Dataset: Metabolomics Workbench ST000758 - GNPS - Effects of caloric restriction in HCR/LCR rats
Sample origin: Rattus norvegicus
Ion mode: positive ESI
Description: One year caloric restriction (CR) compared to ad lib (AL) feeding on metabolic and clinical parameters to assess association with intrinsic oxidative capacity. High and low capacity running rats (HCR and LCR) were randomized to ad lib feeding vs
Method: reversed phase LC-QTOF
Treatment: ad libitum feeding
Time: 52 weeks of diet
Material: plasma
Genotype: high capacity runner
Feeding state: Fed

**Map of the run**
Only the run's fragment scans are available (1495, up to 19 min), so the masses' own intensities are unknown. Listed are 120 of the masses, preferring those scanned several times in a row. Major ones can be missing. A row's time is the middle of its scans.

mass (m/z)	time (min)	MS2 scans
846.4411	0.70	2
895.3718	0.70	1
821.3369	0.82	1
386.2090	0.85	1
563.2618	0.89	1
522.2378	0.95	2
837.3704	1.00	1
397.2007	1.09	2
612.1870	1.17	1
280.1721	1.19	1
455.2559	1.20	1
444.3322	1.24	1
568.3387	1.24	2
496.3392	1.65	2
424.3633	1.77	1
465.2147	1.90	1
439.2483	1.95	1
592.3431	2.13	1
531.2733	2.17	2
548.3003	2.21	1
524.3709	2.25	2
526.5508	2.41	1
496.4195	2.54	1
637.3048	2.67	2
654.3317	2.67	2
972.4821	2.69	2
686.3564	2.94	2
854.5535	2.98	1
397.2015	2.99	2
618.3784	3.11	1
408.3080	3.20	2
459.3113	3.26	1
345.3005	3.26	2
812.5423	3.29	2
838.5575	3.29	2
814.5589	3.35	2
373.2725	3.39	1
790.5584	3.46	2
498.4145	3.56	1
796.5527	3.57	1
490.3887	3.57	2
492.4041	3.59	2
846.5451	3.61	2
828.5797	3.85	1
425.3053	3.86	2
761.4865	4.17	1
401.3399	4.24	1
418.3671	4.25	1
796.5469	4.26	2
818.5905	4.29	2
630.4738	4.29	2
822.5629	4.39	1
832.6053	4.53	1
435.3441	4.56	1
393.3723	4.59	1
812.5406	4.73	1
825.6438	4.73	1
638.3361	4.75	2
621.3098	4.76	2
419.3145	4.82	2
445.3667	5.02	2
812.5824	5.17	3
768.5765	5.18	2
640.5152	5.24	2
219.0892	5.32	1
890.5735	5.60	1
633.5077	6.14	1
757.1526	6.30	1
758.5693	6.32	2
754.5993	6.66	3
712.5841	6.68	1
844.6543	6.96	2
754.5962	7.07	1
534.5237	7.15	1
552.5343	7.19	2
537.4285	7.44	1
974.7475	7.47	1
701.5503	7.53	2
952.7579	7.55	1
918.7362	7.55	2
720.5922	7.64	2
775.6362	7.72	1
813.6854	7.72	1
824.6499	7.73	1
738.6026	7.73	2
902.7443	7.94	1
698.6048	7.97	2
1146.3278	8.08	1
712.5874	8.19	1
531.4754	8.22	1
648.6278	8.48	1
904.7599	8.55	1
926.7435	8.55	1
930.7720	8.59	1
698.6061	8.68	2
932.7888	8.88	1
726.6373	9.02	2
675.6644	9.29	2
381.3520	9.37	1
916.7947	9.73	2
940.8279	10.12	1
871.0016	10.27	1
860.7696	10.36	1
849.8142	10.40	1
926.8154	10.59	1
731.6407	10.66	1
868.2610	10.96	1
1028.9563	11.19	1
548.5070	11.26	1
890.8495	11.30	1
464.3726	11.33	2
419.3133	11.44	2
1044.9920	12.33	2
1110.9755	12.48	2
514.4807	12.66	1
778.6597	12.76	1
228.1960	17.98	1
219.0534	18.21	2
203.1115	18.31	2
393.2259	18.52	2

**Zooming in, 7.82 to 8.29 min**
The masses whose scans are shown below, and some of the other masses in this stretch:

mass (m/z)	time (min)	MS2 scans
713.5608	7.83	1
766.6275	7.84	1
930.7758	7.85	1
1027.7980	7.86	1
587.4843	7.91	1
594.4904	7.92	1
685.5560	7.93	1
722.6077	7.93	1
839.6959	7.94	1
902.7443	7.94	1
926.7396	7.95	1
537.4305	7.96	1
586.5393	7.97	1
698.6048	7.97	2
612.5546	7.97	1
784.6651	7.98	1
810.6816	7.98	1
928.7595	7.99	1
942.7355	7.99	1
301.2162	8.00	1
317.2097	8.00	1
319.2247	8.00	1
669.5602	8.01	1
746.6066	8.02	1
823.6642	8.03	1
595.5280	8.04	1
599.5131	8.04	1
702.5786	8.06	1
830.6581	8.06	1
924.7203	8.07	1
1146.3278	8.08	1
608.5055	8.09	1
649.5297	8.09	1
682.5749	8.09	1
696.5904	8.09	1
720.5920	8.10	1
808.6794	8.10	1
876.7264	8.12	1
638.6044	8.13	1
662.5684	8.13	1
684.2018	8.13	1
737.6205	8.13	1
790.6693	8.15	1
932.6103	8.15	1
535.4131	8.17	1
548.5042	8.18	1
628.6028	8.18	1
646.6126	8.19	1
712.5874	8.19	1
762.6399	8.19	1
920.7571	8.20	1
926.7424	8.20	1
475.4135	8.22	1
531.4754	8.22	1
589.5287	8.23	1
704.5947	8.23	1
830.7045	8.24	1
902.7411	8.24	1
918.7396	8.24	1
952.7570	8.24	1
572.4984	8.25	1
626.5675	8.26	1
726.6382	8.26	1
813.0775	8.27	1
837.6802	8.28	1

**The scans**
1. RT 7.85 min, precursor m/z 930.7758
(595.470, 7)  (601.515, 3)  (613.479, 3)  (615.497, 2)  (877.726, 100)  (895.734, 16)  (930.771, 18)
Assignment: Tentative composition C57H104NO8+.
Peak assignments: m/z 877.726 C57H97O6+ (2 H2O + NH3 lost); m/z 930.771 precursor

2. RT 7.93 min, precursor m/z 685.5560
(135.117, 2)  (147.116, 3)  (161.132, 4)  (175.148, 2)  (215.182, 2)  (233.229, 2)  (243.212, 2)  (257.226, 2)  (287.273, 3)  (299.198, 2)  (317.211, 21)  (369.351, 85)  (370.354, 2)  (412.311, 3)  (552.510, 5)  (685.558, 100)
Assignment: Tentative composition C47H73O3+. Confidence 0.57.
Structure candidates, most likely first: CCCCCC(O)C=CC1C(=O)C=CC1CC=CCCCC(=O)OC1CCC2(C)C(=CCC3C2CCC2(C)C(C(C)CCCC(C)C)CCC32)C1 as [M+H-H2O]+, p=0.12; CCCCCC=CC=C1C(=O)C=CC1CC=CCCCC(=O)OC1CCC2(C)C(=CCC3C2CCC2(C)C(C(C)CCCC(C)C)CCC32)C1 as [M+H]+ (in silico), p=0.05; CCCCCC(O)C=CC1C(O)CC(=O)C1CC=CCCCC(=O)OC1CCC2(C)C(=CCC3C2CCC2(C)C(C(C)CCCC(C)C)CCC32)C1 as [M+H-2H2O]+, p=0.05; none of these, p=0.78
Peak assignments: m/z 161.132 C12H17+; m/z 317.211 C20H29O3+; m/z 369.351 C27H45+; m/z 685.558 precursor

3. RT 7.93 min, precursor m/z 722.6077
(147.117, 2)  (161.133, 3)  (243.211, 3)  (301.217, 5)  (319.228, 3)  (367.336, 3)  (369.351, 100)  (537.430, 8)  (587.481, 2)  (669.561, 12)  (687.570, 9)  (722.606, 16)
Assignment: Composition C47H80NO4+; not identified further. Confidence 0.99. Likely class: Steroids and steroid derivatives.
Peak assignments: m/z 301.217 C20H29O2+; m/z 369.351 C27H45+; m/z 537.430 C36H57O3+; m/z 669.561 C47H73O2+ (2 H2O + NH3 lost); m/z 687.570 C47H75O3+ (H2O + NH3 lost); m/z 722.606 precursor

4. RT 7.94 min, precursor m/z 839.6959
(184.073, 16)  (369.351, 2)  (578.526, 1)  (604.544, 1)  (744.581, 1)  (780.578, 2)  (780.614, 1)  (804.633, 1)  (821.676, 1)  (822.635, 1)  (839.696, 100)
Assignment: sphingomyelin; SM 44:3;O2; C49H95N2O6P; [M+H]+.
Peak assignments: m/z 184.073 C5H15NO4P+; m/z 369.351 C27H45+; m/z 604.544 C35H75NO4P+; m/z 839.696 precursor

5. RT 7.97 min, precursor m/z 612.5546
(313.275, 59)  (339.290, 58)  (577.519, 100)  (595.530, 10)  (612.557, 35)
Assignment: diacylglycerol; DG 16:0_18:1; C37H70O5; [M+NH4]+. Double-bond positions are not determined.
Peak assignments: m/z 313.275 C19H37O3+; m/z 339.290 C21H39O3+; m/z 577.519 C37H69O4+ (H2O + NH3 lost); m/z 595.530 C37H71O5+ (NH3 lost); m/z 612.557 precursor

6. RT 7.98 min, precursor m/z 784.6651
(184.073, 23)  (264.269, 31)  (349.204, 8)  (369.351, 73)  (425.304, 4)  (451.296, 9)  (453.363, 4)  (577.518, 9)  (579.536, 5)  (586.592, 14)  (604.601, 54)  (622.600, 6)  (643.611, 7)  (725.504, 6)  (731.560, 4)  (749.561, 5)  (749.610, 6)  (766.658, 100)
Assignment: hexosylceramide; HexCer 18:1;O2/22:0; C46H89NO8; [M+H]+.
Peak assignments: m/z 264.269 C18H34N+; m/z 369.351 C27H45+; m/z 425.304 C28H41O3+; m/z 577.518 C37H69O4+; m/z 579.536 C37H71O4+; m/z 586.592 C40H76NO+; m/z 604.601 C40H78NO2+; m/z 766.658 C46H88NO7+ (H2O lost)

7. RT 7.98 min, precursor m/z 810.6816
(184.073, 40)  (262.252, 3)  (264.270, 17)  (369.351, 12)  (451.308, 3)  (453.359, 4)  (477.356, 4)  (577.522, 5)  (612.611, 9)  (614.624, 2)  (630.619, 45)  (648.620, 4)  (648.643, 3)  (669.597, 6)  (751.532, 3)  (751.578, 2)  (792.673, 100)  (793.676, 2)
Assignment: Neutral losses: H2O to 792.673, C6H12O6 to 630.619.

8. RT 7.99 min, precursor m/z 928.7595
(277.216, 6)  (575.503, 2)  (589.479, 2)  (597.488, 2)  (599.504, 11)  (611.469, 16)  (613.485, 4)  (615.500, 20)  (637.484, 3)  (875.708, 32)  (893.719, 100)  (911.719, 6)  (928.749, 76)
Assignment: Tentative composition C57H102NO8+.

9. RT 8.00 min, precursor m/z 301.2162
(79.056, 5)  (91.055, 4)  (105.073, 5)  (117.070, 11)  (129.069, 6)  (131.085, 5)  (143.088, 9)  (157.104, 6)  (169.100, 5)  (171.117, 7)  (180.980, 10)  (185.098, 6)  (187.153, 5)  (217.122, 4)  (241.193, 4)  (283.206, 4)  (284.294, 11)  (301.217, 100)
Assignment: Composition C20H29O2+; not identified further.

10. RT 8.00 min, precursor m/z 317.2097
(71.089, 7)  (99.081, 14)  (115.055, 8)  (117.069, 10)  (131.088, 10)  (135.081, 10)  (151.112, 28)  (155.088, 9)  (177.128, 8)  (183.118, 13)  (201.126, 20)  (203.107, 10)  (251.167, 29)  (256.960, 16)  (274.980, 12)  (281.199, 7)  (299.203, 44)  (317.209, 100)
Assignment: Small ions: 135.081 C9H11O+, 115.055 C9H7+, 99.081 C6H11O+.

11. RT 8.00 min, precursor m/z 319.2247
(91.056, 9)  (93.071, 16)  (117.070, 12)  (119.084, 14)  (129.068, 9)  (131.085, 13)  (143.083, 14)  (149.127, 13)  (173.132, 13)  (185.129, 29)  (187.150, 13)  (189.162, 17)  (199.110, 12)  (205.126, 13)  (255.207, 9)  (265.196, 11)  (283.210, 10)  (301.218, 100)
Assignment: Ranked ion formulas (unconfirmed): C20H31O3+, score 0.54. If C20H31O3+: assigned ions: 301.218 C20H29O2+, 265.196 C20H25+, 173.132 C13H17+, 117.070 C9H9+.

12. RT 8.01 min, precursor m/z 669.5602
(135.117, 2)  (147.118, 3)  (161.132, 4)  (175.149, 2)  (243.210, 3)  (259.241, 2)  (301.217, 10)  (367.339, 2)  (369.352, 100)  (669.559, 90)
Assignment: [M+H]+ of C47H72O2; a weak lead is CC(C=CC1=C(C)CCCC1(C)C)=CC=CC(C)=CC(=O)OC1CCC2(C)C(=CCC3C2CCC2(C)C(C(C)CCCC(C)C)CCC32)C1 or something close to it. Confidence 0.51.
Structure candidates for C47H72O2 [M+H]+, most likely first: CC(C=CC1=C(C)CCCC1(C)C)=CC=CC(C)=CC(=O)OC1CCC2(C)C(=CCC3C2CCC2(C)C(C(C)CCCC(C)C)CCC32)C1, p=0.21; CC(C=CC1=C(C)CCCC1(C)C)=CC=CC(C)=CC(=O)OC1CCC2(C)C(=CCC3C4CC(C(C)CCCC(C)C)CC4(C)CCC32)C1, p=0.11; none of these, p=0.68
Peak assignments: m/z 161.132 C12H17+; m/z 301.217 C20H29O2+; m/z 369.352 C27H45+; m/z 669.559 precursor

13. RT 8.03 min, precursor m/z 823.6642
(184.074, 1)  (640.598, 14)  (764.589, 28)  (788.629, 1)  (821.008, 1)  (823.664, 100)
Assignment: Composition C46H93N2NaO6P+; not identified further. A better scan would help confirm this.

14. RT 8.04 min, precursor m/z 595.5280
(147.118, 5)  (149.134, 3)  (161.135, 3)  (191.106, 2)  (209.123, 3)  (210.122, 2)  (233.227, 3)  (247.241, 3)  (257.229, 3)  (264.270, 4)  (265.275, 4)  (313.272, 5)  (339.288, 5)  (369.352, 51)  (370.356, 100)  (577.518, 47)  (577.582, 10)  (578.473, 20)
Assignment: Elutes with scan 5, and the two masses fit one molecule, C37H70O5, as [M+NH4]+ there and [M+H]+ here. The ion is then C37H71O5+.

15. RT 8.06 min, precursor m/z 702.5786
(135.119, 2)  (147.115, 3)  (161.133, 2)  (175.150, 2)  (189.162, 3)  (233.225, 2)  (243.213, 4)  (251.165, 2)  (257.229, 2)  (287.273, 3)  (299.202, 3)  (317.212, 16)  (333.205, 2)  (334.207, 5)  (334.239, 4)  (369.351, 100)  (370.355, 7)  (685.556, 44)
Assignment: Tentatively the lipid CE 20:6;O (C47H72O3, [M+NH4]+). Confidence 0.59.
Peak assignments: m/z 317.212 C20H29O3+; m/z 334.239 C20H32NO3+; m/z 369.351 C27H45+; m/z 685.556 C47H73O3+ (NH3 lost)

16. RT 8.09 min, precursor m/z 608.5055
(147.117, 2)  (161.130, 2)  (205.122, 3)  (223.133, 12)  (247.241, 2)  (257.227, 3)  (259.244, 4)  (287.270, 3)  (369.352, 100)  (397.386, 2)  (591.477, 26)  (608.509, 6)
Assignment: [M+NH4]+ of C40H62O3; a weak lead is Cc1ccc(OCCCCCC(=O)OC2CCC3(C)C(=CCC4C3CCC3(C)C(C(C)CCCC(C)C)CCC43)C2)cc1 or something close to it. Confidence 0.51. Likely class: Steroids and steroid derivatives.
Peak assignments: m/z 223.133 C13H19O3+; m/z 259.244 C19H31+; m/z 369.352 C27H45+; m/z 591.477 C40H63O3+ (NH3 lost); m/z 608.509 precursor

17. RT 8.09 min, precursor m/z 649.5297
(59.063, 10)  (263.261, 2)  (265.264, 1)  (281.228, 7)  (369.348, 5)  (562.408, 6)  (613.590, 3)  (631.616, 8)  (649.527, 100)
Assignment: Composition C42H69N2O3+; not identified further. This ion alone may not settle the call.

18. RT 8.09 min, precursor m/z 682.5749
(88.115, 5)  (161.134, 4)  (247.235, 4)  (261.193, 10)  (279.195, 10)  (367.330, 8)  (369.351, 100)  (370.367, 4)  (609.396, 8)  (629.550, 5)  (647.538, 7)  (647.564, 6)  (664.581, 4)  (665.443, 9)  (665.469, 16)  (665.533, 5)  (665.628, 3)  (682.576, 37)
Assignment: Tentative composition C44H76NO4+. Confidence 0.59.
Structure candidates, most likely first: C=CC=CC=CCCCCCCCCCC(=O)OC1CCC2(C)C(=CCC3CCCC(C(C)CCCC(C)COC=O)C(C)CCC32)C1 as [M+NH4]+, p=0.10; C=C(C)C1CCC2(CCN(CCC)CCC)CCC3(C)C(CCC4C5(C)CCC(OC(=O)CC(C)(C)CC(=O)O)C(C)(C)C5CCC43C)C12 as [M+H]+, p=0.04; none of these, p=0.86
Peak assignments: m/z 279.195 C17H27O3+; m/z 369.351 C27H45+; m/z 370.367 C23H48NO2+; m/z 629.550 C41H73O4+ (C3H3N lost); m/z 647.538 C44H71O3+ (H2O + NH3 lost); m/z 682.576 precursor

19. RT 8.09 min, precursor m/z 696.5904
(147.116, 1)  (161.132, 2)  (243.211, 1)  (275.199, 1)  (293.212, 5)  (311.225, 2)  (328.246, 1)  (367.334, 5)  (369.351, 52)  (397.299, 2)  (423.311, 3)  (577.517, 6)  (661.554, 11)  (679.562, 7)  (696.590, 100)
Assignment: Ion C45H78NO4+, likely [M+NH4]+ of C45H74O4; structure open. Confidence 0.96. Likely class: Steroids and steroid derivatives.
Peak assignments: m/z 293.212 C18H29O3+; m/z 369.351 C27H45+; m/z 577.517 C37H69O4+; m/z 661.554 C45H73O3+ (H2O + NH3 lost); m/z 696.590 precursor

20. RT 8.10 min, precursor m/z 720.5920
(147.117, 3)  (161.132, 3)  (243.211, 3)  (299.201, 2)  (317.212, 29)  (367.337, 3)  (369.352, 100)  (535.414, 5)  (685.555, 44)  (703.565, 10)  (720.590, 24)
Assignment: [M+NH4]+ of C47H74O4; best candidate, uncertain: CCCCCC(O)C=CC1C(=O)C=CC1CC=CCCCC(=O)OC1CCC2(C)C(=CCC3C2CCC2(C)C(C(C)CCCC(C)C)CCC32)C1. Confidence 0.59. Likely class: Steroids and steroid derivatives.
Structure candidates for C47H74O4 [M+NH4]+, most likely first: CCCCCC(O)C=CC1C(=O)C=CC1CC=CCCCC(=O)OC1CCC2(C)C(=CCC3C2CCC2(C)C(C(C)CCCC(C)C)CCC32)C1, p=0.59; none of these, p=0.41
Peak assignments: m/z 317.212 C20H29O3+; m/z 369.352 C27H45+; m/z 535.414 C36H55O3+; m/z 685.555 C47H73O3+ (H2O + NH3 lost); m/z 703.565 C47H75O4+ (NH3 lost); m/z 720.590 precursor

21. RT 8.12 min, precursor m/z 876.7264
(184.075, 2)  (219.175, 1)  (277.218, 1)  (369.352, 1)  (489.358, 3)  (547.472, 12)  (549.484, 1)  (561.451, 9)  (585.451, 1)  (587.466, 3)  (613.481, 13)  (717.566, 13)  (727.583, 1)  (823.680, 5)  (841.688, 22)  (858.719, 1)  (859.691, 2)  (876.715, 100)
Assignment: Tentative composition C53H98NO8+.
Peak assignments: m/z 219.175 C15H23O+; m/z 277.218 C18H29O2+; m/z 369.352 C27H45+; m/z 489.358 C30H49O5+; m/z 547.472 C35H63O4+; m/z 561.451 C35H61O5+; m/z 587.466 C37H63O5+; m/z 717.566 C44H77O7+; m/z 823.680 C53H91O6+ (2 H2O + NH3 lost); m/z 841.688 C53H93O7+ (H2O + NH3 lost); m/z 858.719 C53H96NO7+ (H2O lost)

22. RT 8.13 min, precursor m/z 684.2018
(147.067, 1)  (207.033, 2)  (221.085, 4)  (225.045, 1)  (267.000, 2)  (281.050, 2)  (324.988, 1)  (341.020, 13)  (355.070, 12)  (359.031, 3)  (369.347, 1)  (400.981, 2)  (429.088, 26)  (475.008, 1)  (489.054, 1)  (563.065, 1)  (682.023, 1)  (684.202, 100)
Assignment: Reads as siloxane background ion. Confidence 0.95.

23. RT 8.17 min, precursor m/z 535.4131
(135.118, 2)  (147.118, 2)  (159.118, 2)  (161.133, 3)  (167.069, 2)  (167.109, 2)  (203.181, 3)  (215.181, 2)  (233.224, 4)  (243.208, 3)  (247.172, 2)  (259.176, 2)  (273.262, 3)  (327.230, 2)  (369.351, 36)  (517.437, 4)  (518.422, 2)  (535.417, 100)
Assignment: Ion C36H55O3+, likely [M+H]+ of C36H54O3; structure open. Confidence 0.73.
Structure candidates for C36H54O3 [M+H]+, most likely first: CCOc1ccc(C(=O)OC2CCC3(C)C(=CCC4C3CCC3(C)C(C(C)CCCC(C)C)CCC43)C2)cc1, p=0.23; CC(C)CCCC(C)C1CCC2C3CC=C4CC(OC(=O)C(C)Oc5ccccc5)CCC4(C)C3CCC12C, p=0.12; CCCCCCCCC1CCC2C3CC=C4CC(OC(=O)C(C)Oc5ccccc5)CCC4(C)C3CCC12C, p=0.09; CCc1cccc(OC(=O)OC2CCC3(C)C(=CCC4C3CCC3(C)C(C(C)CCCC(C)C)CCC43)C2)c1, p=0.08; CCCCCCCCC1CCC2C3CC=C4CC(OC(=O)Oc5ccccc5CC)CCC4(C)C3CCC12C, p=0.06; none of these, p=0.42
Peak assignments: m/z 135.118 C10H15+; m/z 147.118 C11H15+; m/z 159.118 C12H15+; m/z 161.133 C12H17+; m/z 215.181 C16H23+; m/z 369.351 C27H45+; m/z 535.417 precursor

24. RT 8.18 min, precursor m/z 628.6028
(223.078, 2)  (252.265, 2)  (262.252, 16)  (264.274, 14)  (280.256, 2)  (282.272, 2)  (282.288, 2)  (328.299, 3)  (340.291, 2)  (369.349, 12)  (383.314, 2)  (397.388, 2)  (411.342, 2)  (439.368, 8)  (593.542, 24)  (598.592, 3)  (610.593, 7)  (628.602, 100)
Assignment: Tentative composition C42H78NO2+. A better scan would help confirm this.

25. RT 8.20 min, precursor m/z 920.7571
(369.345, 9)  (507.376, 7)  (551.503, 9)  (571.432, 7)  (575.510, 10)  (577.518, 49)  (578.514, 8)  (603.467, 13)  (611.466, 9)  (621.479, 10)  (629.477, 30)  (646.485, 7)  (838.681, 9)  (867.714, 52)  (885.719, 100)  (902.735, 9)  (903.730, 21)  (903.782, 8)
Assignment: Tentative composition C55H102NO9+. Confidence 0.73.
Peak assignments: m/z 551.503 C35H67O4+; m/z 577.518 C37H69O4+; m/z 578.514 C36H68NO4+; m/z 838.681 C49H92NO9+ (C6H10 lost); m/z 867.714 C51H97NO9+•; m/z 885.719 C55H97O8+ (H2O + NH3 lost); m/z 903.730 C55H99O9+ (NH3 lost)

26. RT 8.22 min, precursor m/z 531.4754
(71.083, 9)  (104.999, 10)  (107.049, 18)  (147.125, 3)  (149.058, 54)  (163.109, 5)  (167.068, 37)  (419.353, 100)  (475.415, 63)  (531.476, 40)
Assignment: [M+H]+ of C35H62O3; probably Irganox 1076, CCCCCCCCCCCCCCCCCCOC(=O)CCc1cc(C(C)(C)C)c(O)c(C(C)(C)C)c1 or a near isomer. A better scan would help confirm this. Confidence 0.72.
Structure candidates for C35H62O3 [M+H]+, most likely first: Irganox 1076, CCCCCCCCCCCCCCCCCCOC(=O)CCc1cc(C(C)(C)C)c(O)c(C(C)(C)C)c1, p=0.39; octadecyl 3-(2,6-ditert-butyl-4-hydroxyphenyl)propanoate, CCCCCCCCCCCCCCCCCCOC(=O)CCc1c(C(C)(C)C)cc(O)cc1C(C)(C)C, p=0.06; none of these, p=0.55
Peak assignments: m/z 107.049 C7H7O+; m/z 419.353 C27H47O3+; m/z 475.415 C31H55O3+ (C4H8 lost); m/z 531.476 precursor

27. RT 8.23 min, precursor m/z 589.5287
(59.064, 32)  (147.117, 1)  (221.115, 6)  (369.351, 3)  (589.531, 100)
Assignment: Composition C37H69N2O3+; not identified further. This ion alone may not settle the call.

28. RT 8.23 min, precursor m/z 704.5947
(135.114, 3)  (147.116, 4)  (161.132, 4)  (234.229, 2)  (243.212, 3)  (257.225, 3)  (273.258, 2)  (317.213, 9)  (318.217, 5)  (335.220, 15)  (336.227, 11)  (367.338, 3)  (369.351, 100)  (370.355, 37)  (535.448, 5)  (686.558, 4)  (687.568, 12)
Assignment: Tentative composition C47H78NO3+. Confidence 0.58.
Peak assignments: m/z 161.132 C12H17+; m/z 317.213 C20H29O3+; m/z 369.351 C27H45+

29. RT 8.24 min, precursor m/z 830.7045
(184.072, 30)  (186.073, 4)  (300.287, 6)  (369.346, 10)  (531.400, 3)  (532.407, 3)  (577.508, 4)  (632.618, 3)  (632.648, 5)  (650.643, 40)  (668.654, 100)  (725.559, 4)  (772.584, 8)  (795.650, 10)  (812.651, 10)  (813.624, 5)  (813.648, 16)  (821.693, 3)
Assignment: Neutral losses: C6H10O5 to 668.654, C6H12O6 to 650.643.

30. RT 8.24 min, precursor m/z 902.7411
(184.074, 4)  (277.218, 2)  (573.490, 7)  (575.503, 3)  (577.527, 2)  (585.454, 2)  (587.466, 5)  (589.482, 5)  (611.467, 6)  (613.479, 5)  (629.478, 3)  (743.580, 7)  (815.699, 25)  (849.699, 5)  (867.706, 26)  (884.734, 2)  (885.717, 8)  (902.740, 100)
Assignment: Tentative composition C55H100NO8+. Confidence 0.88.
Peak assignments: m/z 277.218 C18H29O2+; m/z 573.490 C37H65O4+; m/z 575.503 C37H67O4+; m/z 585.454 C37H61O5+; m/z 587.466 C37H63O5+; m/z 589.482 C37H65O5+; m/z 629.478 C39H65O6+; m/z 743.580 C46H79O7+; m/z 815.699 C51H93NO6+•; m/z 849.699 C55H93O6+ (2 H2O + NH3 lost); m/z 867.706 C55H95O7+ (H2O + NH3 lost); m/z 884.734 C55H98NO7+ (H2O lost); m/z 885.717 C55H97O8+ (NH3 lost); m/z 902.740 precursor

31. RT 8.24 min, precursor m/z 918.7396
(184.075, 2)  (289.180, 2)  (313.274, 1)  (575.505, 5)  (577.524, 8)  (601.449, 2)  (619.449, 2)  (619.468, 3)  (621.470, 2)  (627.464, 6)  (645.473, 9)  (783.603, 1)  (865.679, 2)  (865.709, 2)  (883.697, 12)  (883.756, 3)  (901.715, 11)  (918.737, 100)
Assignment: Tentative composition C55H100NO9+. A better scan would help confirm this. Confidence 0.81.
Peak assignments: m/z 184.075 C12H10NO+; m/z 289.180 C18H25O3+; m/z 313.274 C19H37O3+; m/z 575.505 C37H67O4+; m/z 577.524 C40H67NO+•; m/z 601.449 C37H61O6+; m/z 645.473 C39H65O7+; m/z 901.715 C55H97O9+ (NH3 lost); m/z 918.737 precursor

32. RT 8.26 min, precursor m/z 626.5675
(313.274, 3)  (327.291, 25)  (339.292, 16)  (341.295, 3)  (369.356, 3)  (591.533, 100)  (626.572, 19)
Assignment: DG 17:0_18:1, C38H72O5, [M+NH4]+; diacylglycerol by its class-specific fragments.
Peak assignments: m/z 327.291 C20H39O3+; m/z 339.292 C21H39O3+; m/z 591.533 C38H71O4+ (H2O + NH3 lost); m/z 626.572 precursor

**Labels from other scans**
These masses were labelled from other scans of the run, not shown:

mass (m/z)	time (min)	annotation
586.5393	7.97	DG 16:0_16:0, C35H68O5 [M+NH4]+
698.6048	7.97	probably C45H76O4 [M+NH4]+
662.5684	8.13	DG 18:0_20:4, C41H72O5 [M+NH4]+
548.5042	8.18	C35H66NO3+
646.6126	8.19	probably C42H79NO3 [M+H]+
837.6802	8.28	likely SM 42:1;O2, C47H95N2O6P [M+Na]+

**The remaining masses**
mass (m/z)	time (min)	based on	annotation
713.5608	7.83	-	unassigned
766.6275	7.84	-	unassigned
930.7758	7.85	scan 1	tentatively C57H104NO8+
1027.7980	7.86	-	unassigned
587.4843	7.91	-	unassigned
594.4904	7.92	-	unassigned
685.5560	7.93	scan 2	tentatively C47H73O3+
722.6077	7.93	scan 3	C47H80NO4+
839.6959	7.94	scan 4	SM 44:3;O2, C49H95N2O6P [M+H]+
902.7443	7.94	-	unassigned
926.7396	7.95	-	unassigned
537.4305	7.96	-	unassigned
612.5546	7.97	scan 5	DG 16:0_18:1, C37H70O5 [M+NH4]+
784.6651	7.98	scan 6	HexCer 18:1;O2/22:0, C46H89NO8 [M+H]+
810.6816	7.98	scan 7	unassigned
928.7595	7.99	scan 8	tentatively C57H102NO8+
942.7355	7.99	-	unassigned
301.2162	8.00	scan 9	probably C20H29O2+
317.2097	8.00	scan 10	unassigned
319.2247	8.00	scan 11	unassigned
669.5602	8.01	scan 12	tentatively CC(C=CC1=C(C)CCCC1(C)C)=CC=CC(C)=CC(=O)OC1CCC2(C)C(=CCC3C2CCC2(C)C(C(C)CCCC(C)C)CCC32)C1 or an isomer, C47H72O2 [M+H]+
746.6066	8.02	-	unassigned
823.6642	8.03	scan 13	probably C46H93N2NaO6P+
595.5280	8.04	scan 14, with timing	probably [M+H]+ of the molecule that gives 612.5546 (DG 16:0_18:1)
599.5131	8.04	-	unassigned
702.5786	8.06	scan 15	tentatively CE 20:6;O, C47H72O3 [M+NH4]+
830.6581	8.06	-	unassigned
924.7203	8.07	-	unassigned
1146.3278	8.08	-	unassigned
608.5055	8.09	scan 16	tentatively Cc1ccc(OCCCCCC(=O)OC2CCC3(C)C(=CCC4C3CCC3(C)C(C(C)CCCC(C)C)CCC43)C2)cc1 or an isomer, C40H62O3 [M+NH4]+
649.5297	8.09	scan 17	probably C42H69N2O3+
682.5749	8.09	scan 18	tentatively C44H76NO4+
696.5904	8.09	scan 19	probably C45H74O4 [M+NH4]+
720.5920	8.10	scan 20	tentatively CCCCCC(O)C=CC1C(=O)C=CC1CC=CCCCC(=O)OC1CCC2(C)C(=CCC3C2CCC2(C)C(C(C)CCCC(C)C)CCC32)C1, C47H74O4 [M+NH4]+
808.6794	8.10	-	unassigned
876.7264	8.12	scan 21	tentatively C53H98NO8+
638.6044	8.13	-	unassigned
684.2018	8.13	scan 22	probably a siloxane background ion
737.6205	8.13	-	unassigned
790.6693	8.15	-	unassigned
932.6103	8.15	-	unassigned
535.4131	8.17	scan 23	probably C36H54O3 [M+H]+
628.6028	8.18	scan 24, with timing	probably [M+H-H2O]+ of the molecule that gives 646.6126 (C42H79NO3)
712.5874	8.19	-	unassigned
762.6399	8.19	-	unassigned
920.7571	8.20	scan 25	tentatively C55H102NO9+
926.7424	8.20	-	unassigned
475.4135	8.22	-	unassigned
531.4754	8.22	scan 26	likely Irganox 1076 or an isomer, C35H62O3 [M+H]+, usually a lab contaminant
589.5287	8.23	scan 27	probably C37H69N2O3+
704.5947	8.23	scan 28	tentatively C47H78NO3+
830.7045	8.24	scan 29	unassigned
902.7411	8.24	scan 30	tentatively C55H100NO8+
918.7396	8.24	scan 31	tentatively C55H100NO9+
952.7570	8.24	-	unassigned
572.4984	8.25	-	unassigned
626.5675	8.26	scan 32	DG 17:0_18:1, C38H72O5 [M+NH4]+
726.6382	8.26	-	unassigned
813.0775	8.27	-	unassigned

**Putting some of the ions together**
- At 7.97 min, 2 masses probably come from one molecule, DG 16:0_18:1 (C37H70O5): 612.5546 [M+NH4]+ and 595.5280 [M+H]+.
- At 8.19 min, 2 masses probably come from one molecule, C42H79NO3: 646.6126 [M+H]+ and 628.6028 [M+H-H2O]+.